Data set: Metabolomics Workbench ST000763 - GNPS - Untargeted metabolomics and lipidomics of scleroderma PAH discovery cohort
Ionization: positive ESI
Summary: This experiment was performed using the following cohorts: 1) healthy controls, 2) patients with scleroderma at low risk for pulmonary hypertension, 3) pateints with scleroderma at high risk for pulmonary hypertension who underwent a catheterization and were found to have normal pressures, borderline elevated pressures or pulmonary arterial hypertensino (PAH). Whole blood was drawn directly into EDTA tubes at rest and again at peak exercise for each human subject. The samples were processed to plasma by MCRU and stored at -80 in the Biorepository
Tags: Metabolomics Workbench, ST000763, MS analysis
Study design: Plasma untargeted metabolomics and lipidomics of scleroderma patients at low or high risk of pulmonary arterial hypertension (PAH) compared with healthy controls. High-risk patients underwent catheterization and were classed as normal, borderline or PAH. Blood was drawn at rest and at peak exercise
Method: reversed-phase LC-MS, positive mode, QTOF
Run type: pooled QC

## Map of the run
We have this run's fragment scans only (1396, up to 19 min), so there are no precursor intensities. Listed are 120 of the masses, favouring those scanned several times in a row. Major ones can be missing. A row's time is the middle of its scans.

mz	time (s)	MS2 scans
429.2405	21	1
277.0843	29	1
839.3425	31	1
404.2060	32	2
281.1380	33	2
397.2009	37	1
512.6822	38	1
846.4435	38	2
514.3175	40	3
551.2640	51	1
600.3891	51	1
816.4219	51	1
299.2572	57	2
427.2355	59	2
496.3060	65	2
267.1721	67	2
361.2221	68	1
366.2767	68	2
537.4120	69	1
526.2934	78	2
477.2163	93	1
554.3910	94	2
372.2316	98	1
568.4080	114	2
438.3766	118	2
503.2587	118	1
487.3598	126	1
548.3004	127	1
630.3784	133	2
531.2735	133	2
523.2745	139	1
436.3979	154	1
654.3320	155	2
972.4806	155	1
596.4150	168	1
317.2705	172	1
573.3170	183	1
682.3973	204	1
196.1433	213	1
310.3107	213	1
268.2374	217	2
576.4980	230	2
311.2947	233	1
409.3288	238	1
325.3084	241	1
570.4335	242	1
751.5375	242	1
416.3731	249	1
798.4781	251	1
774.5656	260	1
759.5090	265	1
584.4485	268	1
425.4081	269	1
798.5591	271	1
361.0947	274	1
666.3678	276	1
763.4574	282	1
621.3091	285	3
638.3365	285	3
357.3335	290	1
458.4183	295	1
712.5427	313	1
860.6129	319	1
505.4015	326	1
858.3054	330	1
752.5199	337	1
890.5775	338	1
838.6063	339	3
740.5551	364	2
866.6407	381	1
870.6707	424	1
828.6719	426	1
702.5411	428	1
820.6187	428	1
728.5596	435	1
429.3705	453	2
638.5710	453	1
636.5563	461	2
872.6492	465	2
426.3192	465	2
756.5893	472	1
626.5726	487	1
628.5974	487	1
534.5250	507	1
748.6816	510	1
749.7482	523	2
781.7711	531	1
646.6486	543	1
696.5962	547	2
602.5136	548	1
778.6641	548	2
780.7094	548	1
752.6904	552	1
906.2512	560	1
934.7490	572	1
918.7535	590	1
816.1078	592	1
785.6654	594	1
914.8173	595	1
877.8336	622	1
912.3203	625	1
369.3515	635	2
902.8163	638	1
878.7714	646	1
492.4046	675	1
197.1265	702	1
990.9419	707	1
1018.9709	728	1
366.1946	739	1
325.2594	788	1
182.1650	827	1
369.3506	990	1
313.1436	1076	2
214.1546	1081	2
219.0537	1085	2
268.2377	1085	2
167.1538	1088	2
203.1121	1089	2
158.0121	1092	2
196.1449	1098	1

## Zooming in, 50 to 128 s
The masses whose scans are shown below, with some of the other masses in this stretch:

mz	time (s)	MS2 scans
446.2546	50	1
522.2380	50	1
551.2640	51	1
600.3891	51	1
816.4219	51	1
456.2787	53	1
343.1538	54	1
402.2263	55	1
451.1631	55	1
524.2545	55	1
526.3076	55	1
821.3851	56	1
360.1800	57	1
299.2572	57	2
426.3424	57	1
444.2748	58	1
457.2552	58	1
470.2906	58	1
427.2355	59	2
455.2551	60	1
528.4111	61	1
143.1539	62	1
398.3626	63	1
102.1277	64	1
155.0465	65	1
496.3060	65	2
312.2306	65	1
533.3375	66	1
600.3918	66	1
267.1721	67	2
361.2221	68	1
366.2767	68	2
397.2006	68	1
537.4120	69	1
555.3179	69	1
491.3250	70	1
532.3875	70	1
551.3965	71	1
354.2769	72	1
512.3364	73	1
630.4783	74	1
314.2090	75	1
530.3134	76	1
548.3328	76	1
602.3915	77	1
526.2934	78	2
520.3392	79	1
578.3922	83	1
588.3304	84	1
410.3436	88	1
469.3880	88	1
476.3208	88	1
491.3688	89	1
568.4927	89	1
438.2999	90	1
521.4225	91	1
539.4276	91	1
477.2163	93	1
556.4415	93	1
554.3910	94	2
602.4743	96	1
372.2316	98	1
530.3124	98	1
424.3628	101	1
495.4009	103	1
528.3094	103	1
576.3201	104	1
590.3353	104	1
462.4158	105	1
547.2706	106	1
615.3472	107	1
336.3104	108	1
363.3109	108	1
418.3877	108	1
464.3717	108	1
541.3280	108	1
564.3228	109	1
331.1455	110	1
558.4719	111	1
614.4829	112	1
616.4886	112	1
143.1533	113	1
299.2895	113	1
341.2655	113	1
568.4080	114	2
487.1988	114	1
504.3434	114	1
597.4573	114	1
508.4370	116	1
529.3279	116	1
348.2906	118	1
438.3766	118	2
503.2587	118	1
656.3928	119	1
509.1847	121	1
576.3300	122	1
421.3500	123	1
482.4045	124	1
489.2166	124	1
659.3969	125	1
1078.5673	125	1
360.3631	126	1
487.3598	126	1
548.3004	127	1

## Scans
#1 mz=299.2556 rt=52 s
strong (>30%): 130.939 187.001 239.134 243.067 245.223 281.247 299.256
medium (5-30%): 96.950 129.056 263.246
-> Ion C18H35O3+, likely [M+H]+ of C18H34O3; structure open.

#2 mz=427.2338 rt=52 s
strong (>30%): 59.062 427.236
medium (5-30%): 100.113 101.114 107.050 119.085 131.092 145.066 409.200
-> By mass alone: 107.050 C7H7O+, 100.113 C6H14N+. Formula: undetermined. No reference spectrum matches.

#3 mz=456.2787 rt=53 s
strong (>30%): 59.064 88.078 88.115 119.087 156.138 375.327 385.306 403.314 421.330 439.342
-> By mass alone: 119.087 C9H11+. Formula: undetermined. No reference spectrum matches.

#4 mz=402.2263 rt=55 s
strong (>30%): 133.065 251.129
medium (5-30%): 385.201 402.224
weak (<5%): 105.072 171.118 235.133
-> Best ion formula, uncertain: C23H32NO5+.
Peaks: m/z 385.201 C23H29O5+ (NH3 lost) | m/z 251.129 C14H19O4+ | m/z 171.118 C13H15+ | m/z 133.065 C9H9O+

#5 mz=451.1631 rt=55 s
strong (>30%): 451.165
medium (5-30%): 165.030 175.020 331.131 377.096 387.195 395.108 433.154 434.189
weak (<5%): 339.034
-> Mass differences fit H2O to 433.154. Formula: undetermined. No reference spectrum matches.

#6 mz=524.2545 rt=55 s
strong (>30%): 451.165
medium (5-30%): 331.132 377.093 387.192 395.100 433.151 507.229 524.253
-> Formula: undetermined. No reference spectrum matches.

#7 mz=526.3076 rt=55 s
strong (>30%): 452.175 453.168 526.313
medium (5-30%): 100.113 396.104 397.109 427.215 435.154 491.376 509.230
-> By mass alone: 100.113 C6H14N+. Formula: undetermined. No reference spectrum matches.

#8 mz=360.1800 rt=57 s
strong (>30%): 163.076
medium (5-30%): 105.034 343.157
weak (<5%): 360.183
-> Tentatively Di(propylene glycol) dibenzoate, CC(COCC(C)OC(=O)c1ccccc1)OC(=O)c1ccccc1 or a related isomer (C20H22O5, [M+NH4]+).
Peaks: m/z 360.183 precursor | m/z 343.157 C20H23O5+ (NH3 lost) | m/z 163.076 C10H11O2+ | m/z 105.034 C7H5O+
Possible structures for C20H22O5 [M+NH4]+ (probability): Di(propylene glycol) dibenzoate, CC(COCC(C)OC(=O)c1ccccc1)OC(=O)c1ccccc1: 40% | 3-(3-benzoyloxypropoxy)propyl benzoate, O=C(OCCCOCCCOC(=O)c1ccccc1)c1ccccc1: 8% | 2-(2-benzoyloxypropoxy)propyl benzoate, CC(COC(=O)c1ccccc1)OCC(C)OC(=O)c1ccccc1: 4% | 2-(1-benzoyloxypropan-2-yloxy)propyl benzoate, CC(COC(=O)c1ccccc1)OC(C)COC(=O)c1ccccc1: 3% | not listed: 45%

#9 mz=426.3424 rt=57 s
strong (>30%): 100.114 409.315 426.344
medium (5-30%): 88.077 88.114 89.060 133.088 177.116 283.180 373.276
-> Best ion formula, uncertain: C21H48NO7+. This scan alone may not settle the call.

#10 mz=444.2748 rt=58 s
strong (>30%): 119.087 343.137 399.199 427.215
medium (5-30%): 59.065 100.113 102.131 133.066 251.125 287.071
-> By mass alone: 119.087 C9H11+, 100.113 C6H14N+. Formula: undetermined. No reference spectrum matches.

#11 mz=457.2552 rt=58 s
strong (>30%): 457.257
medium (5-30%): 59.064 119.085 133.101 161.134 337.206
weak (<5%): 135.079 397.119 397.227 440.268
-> By mass alone: 161.134 C12H17+, 133.101 C10H13+. Formula: undetermined. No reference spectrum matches.

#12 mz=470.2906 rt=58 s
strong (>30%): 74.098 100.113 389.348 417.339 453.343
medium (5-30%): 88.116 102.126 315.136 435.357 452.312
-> By mass alone: 100.113 C6H14N+, 74.098 C4H12N+. Formula: undetermined. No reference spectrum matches.

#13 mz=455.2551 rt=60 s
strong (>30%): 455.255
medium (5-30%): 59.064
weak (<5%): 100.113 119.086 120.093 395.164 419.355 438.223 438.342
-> Best ion formula, uncertain: C26H35N2O5+. This ion alone may not settle the call.

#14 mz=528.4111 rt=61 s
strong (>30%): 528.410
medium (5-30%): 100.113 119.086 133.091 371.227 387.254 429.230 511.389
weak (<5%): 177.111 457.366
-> Best ion formula, uncertain: C26H58NO9+. This scan alone may not settle the call.

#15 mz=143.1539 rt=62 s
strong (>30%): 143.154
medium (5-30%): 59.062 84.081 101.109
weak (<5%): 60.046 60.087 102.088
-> Best ion formula, uncertain: C8H19N2+. This scan alone may not settle the call.

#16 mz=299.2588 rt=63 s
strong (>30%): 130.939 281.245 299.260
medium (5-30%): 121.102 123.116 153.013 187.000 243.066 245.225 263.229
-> The ion is C18H35O3+. This scan alone may not settle the call.

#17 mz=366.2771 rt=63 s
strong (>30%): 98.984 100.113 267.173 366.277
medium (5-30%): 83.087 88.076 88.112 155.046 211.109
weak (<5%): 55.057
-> Best ion formula, uncertain: C18H41NO4P+.
Peaks: m/z 366.277 precursor | m/z 267.173 C12H28O4P+ (C6H13N lost) | m/z 211.109 C8H20O4P+ | m/z 100.113 C6H14N+ | m/z 98.984 H4O4P+ | m/z 88.112 C5H14N+ | m/z 88.076 C4H10NO+ | m/z 83.087 C6H11+

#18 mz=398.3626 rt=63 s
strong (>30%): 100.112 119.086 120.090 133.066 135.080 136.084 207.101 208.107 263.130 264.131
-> The ion is C24H48NO3+. This scan alone may not settle the call.

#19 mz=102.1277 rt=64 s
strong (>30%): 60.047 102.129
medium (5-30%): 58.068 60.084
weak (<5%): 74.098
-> Best ion formula, uncertain: C6H16N+.

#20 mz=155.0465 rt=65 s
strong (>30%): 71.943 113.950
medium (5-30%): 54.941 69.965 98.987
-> Likely inorganic or metal-containing ion.

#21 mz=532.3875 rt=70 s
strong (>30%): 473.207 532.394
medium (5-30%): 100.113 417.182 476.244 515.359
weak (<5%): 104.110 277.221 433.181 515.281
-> Best ion formula, uncertain: C28H54NO8+. This scan alone may not settle the call.

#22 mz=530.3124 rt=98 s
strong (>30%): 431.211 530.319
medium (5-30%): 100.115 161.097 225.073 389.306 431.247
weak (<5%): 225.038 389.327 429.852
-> Candidate ion formulas, none certain: C27H48NO7S+, score 0.17. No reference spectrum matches.

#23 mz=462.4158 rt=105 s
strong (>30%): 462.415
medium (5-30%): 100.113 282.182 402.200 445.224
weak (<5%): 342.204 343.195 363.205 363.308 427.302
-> By mass alone: 100.113 C6H14N+. Formula: undetermined. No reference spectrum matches.

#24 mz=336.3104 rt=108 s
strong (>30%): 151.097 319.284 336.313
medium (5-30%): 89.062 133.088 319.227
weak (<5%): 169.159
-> Likely Triethylene Glycol Monododecyl Ether, CCCCCCCCCCCCOCCOCCOCCO or a close isomer (C18H38O4, [M+NH4]+).
Peaks: m/z 336.313 precursor | m/z 319.284 C18H39O4+ (NH3 lost) | m/z 169.159 C11H21O+ | m/z 151.097 C6H15O4+

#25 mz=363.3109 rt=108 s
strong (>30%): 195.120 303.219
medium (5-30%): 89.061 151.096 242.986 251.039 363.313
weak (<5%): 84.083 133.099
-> Best ion formula, uncertain: C20H43O5+. This scan alone may not settle the call.

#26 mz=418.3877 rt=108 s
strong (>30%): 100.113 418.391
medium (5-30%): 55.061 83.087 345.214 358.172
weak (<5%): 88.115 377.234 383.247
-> By mass alone: 100.113 C6H14N+. Candidate ion formulas, none certain: C24H52NO4+, score 0.11. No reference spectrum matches.

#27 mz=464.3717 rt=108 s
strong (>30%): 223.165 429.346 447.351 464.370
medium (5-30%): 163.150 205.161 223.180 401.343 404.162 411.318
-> Best ion formula, uncertain: C28H50NO4+.

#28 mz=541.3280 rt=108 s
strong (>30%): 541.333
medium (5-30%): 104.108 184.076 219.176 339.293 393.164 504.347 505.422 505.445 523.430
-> By mass alone: 104.108 C5H14NO+. Formula: undetermined. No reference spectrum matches.

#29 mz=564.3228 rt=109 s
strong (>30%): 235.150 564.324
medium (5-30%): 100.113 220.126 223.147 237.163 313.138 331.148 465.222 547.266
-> By mass alone: 100.113 C6H14N+. Formula: undetermined. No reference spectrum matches.

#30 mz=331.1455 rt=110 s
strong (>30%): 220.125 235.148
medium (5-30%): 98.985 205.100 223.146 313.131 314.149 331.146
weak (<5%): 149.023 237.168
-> Candidate ion formulas, none certain: C18H20FN2O3+, score 0.66. Top candidate: [M+H]+ of C18H19FN2O3. Under C18H20FN2O3+: fragments: 235.148 C15H20FO+, 205.100 C8H14FN2O3+, 149.023 C8H5O3+. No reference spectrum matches.

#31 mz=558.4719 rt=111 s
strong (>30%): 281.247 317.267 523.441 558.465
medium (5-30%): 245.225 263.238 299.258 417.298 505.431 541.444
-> Best ion formula, uncertain: C32H64NO6+.
Peaks: m/z 523.441 C32H59O5+ (H2O + NH3 lost) | m/z 317.267 C18H37O4+ | m/z 299.258 C18H35O3+ | m/z 281.247 C18H33O2+ | m/z 263.238 C18H31O+

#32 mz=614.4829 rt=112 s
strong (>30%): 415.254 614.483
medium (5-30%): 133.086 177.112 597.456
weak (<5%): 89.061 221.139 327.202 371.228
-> Ion C31H68NO10+, likely [M+NH4]+ of C31H64O10; structure open.
Peaks: m/z 614.483 precursor | m/z 597.456 C31H65O10+ (NH3 lost) | m/z 415.254 C18H39O10+ | m/z 371.228 C16H35O9+ | m/z 221.139 C10H21O5+ | m/z 177.112 C8H17O4+ | m/z 133.086 C6H13O3+ | m/z 89.061 C4H9O2+
Possible structures for C31H64O10 [M+NH4]+ (probability): CCCCCCCCCCCCCOCCOCCOCCOCCOCCOCCOCCOCCOCCO: 5% | CCCCCCCC(CCCCC)OCCOCCOCCOCCOCCOCCOCCOCCOCCO: 5% | CCCCCCCCCCCC(C)OCCOCCOCCOCCOCCOCCOCCOCCOCCO (in silico): 3% | not listed: 87%

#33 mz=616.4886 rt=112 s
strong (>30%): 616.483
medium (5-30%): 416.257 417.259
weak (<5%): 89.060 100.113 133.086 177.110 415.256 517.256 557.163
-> Best ion formula, uncertain: C31H68NO10+. What was isolated is the M+2 isotope of that ion.

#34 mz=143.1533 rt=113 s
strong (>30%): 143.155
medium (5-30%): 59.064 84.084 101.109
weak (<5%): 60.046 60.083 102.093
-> Best ion formula, uncertain: C8H19N2+. The call may need more than this one scan.

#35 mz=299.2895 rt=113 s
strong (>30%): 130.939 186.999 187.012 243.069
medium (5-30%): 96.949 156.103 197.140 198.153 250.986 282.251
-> Formula: undetermined. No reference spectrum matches.

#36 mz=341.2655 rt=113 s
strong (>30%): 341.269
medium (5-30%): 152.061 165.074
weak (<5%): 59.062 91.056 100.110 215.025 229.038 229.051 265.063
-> The ion is C18H38NaO4+. This ion alone may not settle the call.

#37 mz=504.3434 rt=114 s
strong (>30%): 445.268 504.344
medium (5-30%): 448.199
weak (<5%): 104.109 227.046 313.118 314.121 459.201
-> Best ion formula, uncertain: C24H52NNaO6P+. Likely class: Glycerophospholipids.
Peaks: m/z 504.344 precursor | m/z 445.268 C21H43NaO6P+ (C3H9N lost)

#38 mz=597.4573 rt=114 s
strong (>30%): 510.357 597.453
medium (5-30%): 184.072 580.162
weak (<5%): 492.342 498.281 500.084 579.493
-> Comes out with scan 32, and the two masses fit one molecule, C31H64O10, as [M+NH4]+ there and [M+H]+ here. That would make the ion C31H65O10+.

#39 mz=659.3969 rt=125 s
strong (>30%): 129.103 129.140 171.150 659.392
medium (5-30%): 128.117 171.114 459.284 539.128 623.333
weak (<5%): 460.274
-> By mass alone: 129.140 C7H17N2+, 129.103 C6H13N2O+. Formula: undetermined. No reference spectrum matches.

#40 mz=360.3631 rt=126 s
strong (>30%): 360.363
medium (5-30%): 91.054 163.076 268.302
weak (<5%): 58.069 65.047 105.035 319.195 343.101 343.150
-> [M]+ of C25H46N: Cetalkonium, CCCCCCCCCCCCCCCC[N+](C)(C)Cc1ccccc1, or an isomer much like it. Likely class: Benzene and substituted derivatives.
Peaks: m/z 360.363 precursor | m/z 268.302 C18H38N+ (C7H8 lost) | m/z 91.054 C7H7+

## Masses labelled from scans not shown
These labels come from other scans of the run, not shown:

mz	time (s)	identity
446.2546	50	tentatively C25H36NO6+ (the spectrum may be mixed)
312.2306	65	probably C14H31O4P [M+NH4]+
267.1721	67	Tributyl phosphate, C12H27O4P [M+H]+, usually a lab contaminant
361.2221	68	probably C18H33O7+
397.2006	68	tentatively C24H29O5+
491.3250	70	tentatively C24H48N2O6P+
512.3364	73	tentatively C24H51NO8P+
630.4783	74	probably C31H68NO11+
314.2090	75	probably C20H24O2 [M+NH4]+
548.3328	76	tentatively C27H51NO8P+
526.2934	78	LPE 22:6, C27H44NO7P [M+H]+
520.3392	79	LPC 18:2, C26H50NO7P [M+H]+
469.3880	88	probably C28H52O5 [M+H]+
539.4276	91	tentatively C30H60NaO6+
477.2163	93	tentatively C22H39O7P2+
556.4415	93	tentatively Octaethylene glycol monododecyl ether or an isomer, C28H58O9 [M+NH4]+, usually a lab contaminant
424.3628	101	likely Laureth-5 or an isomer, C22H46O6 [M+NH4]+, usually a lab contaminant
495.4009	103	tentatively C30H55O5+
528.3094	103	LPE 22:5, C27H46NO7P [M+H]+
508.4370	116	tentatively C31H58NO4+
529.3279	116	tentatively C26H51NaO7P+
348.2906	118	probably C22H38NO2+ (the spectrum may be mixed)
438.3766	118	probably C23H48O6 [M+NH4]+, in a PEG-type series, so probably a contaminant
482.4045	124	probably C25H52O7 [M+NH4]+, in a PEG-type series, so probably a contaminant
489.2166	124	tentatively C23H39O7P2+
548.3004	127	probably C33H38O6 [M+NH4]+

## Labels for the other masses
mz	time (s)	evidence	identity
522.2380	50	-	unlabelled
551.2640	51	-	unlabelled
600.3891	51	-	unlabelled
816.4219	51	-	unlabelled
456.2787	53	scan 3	unlabelled
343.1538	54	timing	probably [M+H]+ of the molecule that gives 360.1800 (tentatively Di(propylene glycol) dibenzoate or an isomer), usually a lab contaminant
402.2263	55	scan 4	tentatively C23H32NO5+
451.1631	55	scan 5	unlabelled
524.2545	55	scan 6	unlabelled
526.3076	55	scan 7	unlabelled
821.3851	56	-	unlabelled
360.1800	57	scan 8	tentatively Di(propylene glycol) dibenzoate or an isomer, C20H22O5 [M+NH4]+, usually a lab contaminant
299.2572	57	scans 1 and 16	probably C18H34O3 [M+H]+
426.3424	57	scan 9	tentatively C21H48NO7+
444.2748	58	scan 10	unlabelled
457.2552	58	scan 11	unlabelled
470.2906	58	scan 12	unlabelled
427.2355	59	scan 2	unlabelled
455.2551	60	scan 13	tentatively C26H35N2O5+
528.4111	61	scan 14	tentatively C26H58NO9+
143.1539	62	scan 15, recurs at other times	tentatively C8H19N2+ (perhaps background, or a peak's tail)
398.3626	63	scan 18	probably C24H48NO3+
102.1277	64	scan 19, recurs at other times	tentatively C6H16N+ (perhaps background, or a peak's tail)
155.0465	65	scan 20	probably an inorganic or metal-containing ion
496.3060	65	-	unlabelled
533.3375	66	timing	probably [2M+H]+ of the molecule that gives 267.1721 (Tributyl phosphate), usually a lab contaminant
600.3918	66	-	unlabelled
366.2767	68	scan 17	tentatively C18H41NO4P+
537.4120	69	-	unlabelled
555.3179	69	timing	probably [2M+Na]+ of the molecule that gives 267.1721 (Tributyl phosphate), usually a lab contaminant
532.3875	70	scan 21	tentatively C28H54NO8+
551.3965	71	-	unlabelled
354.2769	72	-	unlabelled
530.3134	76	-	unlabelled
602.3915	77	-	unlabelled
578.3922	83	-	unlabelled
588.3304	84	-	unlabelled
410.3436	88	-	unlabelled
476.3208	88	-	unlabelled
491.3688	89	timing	probably [M+Na]+ of the molecule that gives 469.3880 (C28H52O5)
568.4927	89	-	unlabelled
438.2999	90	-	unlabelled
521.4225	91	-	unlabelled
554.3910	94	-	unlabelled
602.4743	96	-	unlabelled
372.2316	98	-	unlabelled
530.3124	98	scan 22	unlabelled
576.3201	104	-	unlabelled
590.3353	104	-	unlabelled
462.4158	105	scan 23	unlabelled
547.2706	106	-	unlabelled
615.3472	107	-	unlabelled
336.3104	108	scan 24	likely Triethylene Glycol Monododecyl Ether or an isomer, C18H38O4 [M+NH4]+, usually a lab contaminant
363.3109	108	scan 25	tentatively C20H43O5+
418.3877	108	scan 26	unlabelled
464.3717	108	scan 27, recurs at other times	tentatively C28H50NO4+ (perhaps background, or a peak's tail)
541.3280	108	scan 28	unlabelled
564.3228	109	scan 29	unlabelled
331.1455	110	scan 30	unlabelled
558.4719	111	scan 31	tentatively C32H64NO6+
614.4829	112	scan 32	probably C31H64O10 [M+NH4]+, in a PEG-type series, so probably a contaminant
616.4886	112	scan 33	perhaps an isotope peak of C31H68NO10+
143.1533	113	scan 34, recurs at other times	tentatively C8H19N2+ (perhaps background, or a peak's tail)
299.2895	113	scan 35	unlabelled
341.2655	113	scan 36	probably C18H38NaO4+
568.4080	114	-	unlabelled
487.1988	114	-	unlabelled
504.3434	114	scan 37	tentatively C24H52NNaO6P+
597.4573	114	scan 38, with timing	probably [M+H]+ of the molecule that gives 614.4829 (C31H64O10), in a PEG-type series, so probably a contaminant
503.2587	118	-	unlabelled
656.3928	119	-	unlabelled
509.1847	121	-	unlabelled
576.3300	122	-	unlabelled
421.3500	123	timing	probably [M+H]+ of the molecule that gives 438.3766 (C23H48O6), in a PEG-type series, so probably a contaminant
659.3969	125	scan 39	unlabelled
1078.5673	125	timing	probably [2M+NH4]+ of the molecule that gives 548.3004 (C33H38O6)
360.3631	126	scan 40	Cetalkonium or an isomer, C25H46N [M]+, usually a lab contaminant
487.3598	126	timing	probably [M+Na]+ of the molecule that gives 482.4045 (C25H52O7), in a PEG-type series, so probably a contaminant

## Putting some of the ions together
- At 57 s, 2 masses probably come from one molecule, tentatively Di(propylene glycol) dibenzoate or an isomer (C20H22O5), usually a lab contaminant: 360.1800 [M+NH4]+ and 343.1538 [M+H]+.
- At 67 s, 3 masses probably come from one molecule, Tributyl phosphate (C12H27O4P), usually a lab contaminant: 267.1721 [M+H]+, 533.3375 [2M+H]+ and 555.3179 [2M+Na]+.
- At 88 s, 2 masses probably come from one molecule, C28H52O5: 469.3880 [M+H]+ and 491.3688 [M+Na]+.
- At 112 s, 2 masses probably come from one molecule, C31H64O10, in a PEG-type series, so probably a contaminant: 614.4829 [M+NH4]+ and 597.4573 [M+H]+.
- At 118 s, 2 masses probably come from one molecule, C23H48O6, in a PEG-type series, so probably a contaminant: 438.3766 [M+NH4]+ and 421.3500 [M+H]+.
- At 124 s, 2 masses probably come from one molecule, C25H52O7, in a PEG-type series, so probably a contaminant: 482.4045 [M+NH4]+ and 487.3598 [M+Na]+.
- At 127 s, 2 masses probably come from one molecule, C33H38O6: 548.3004 [M+NH4]+ and 1078.5673 [2M+NH4]+.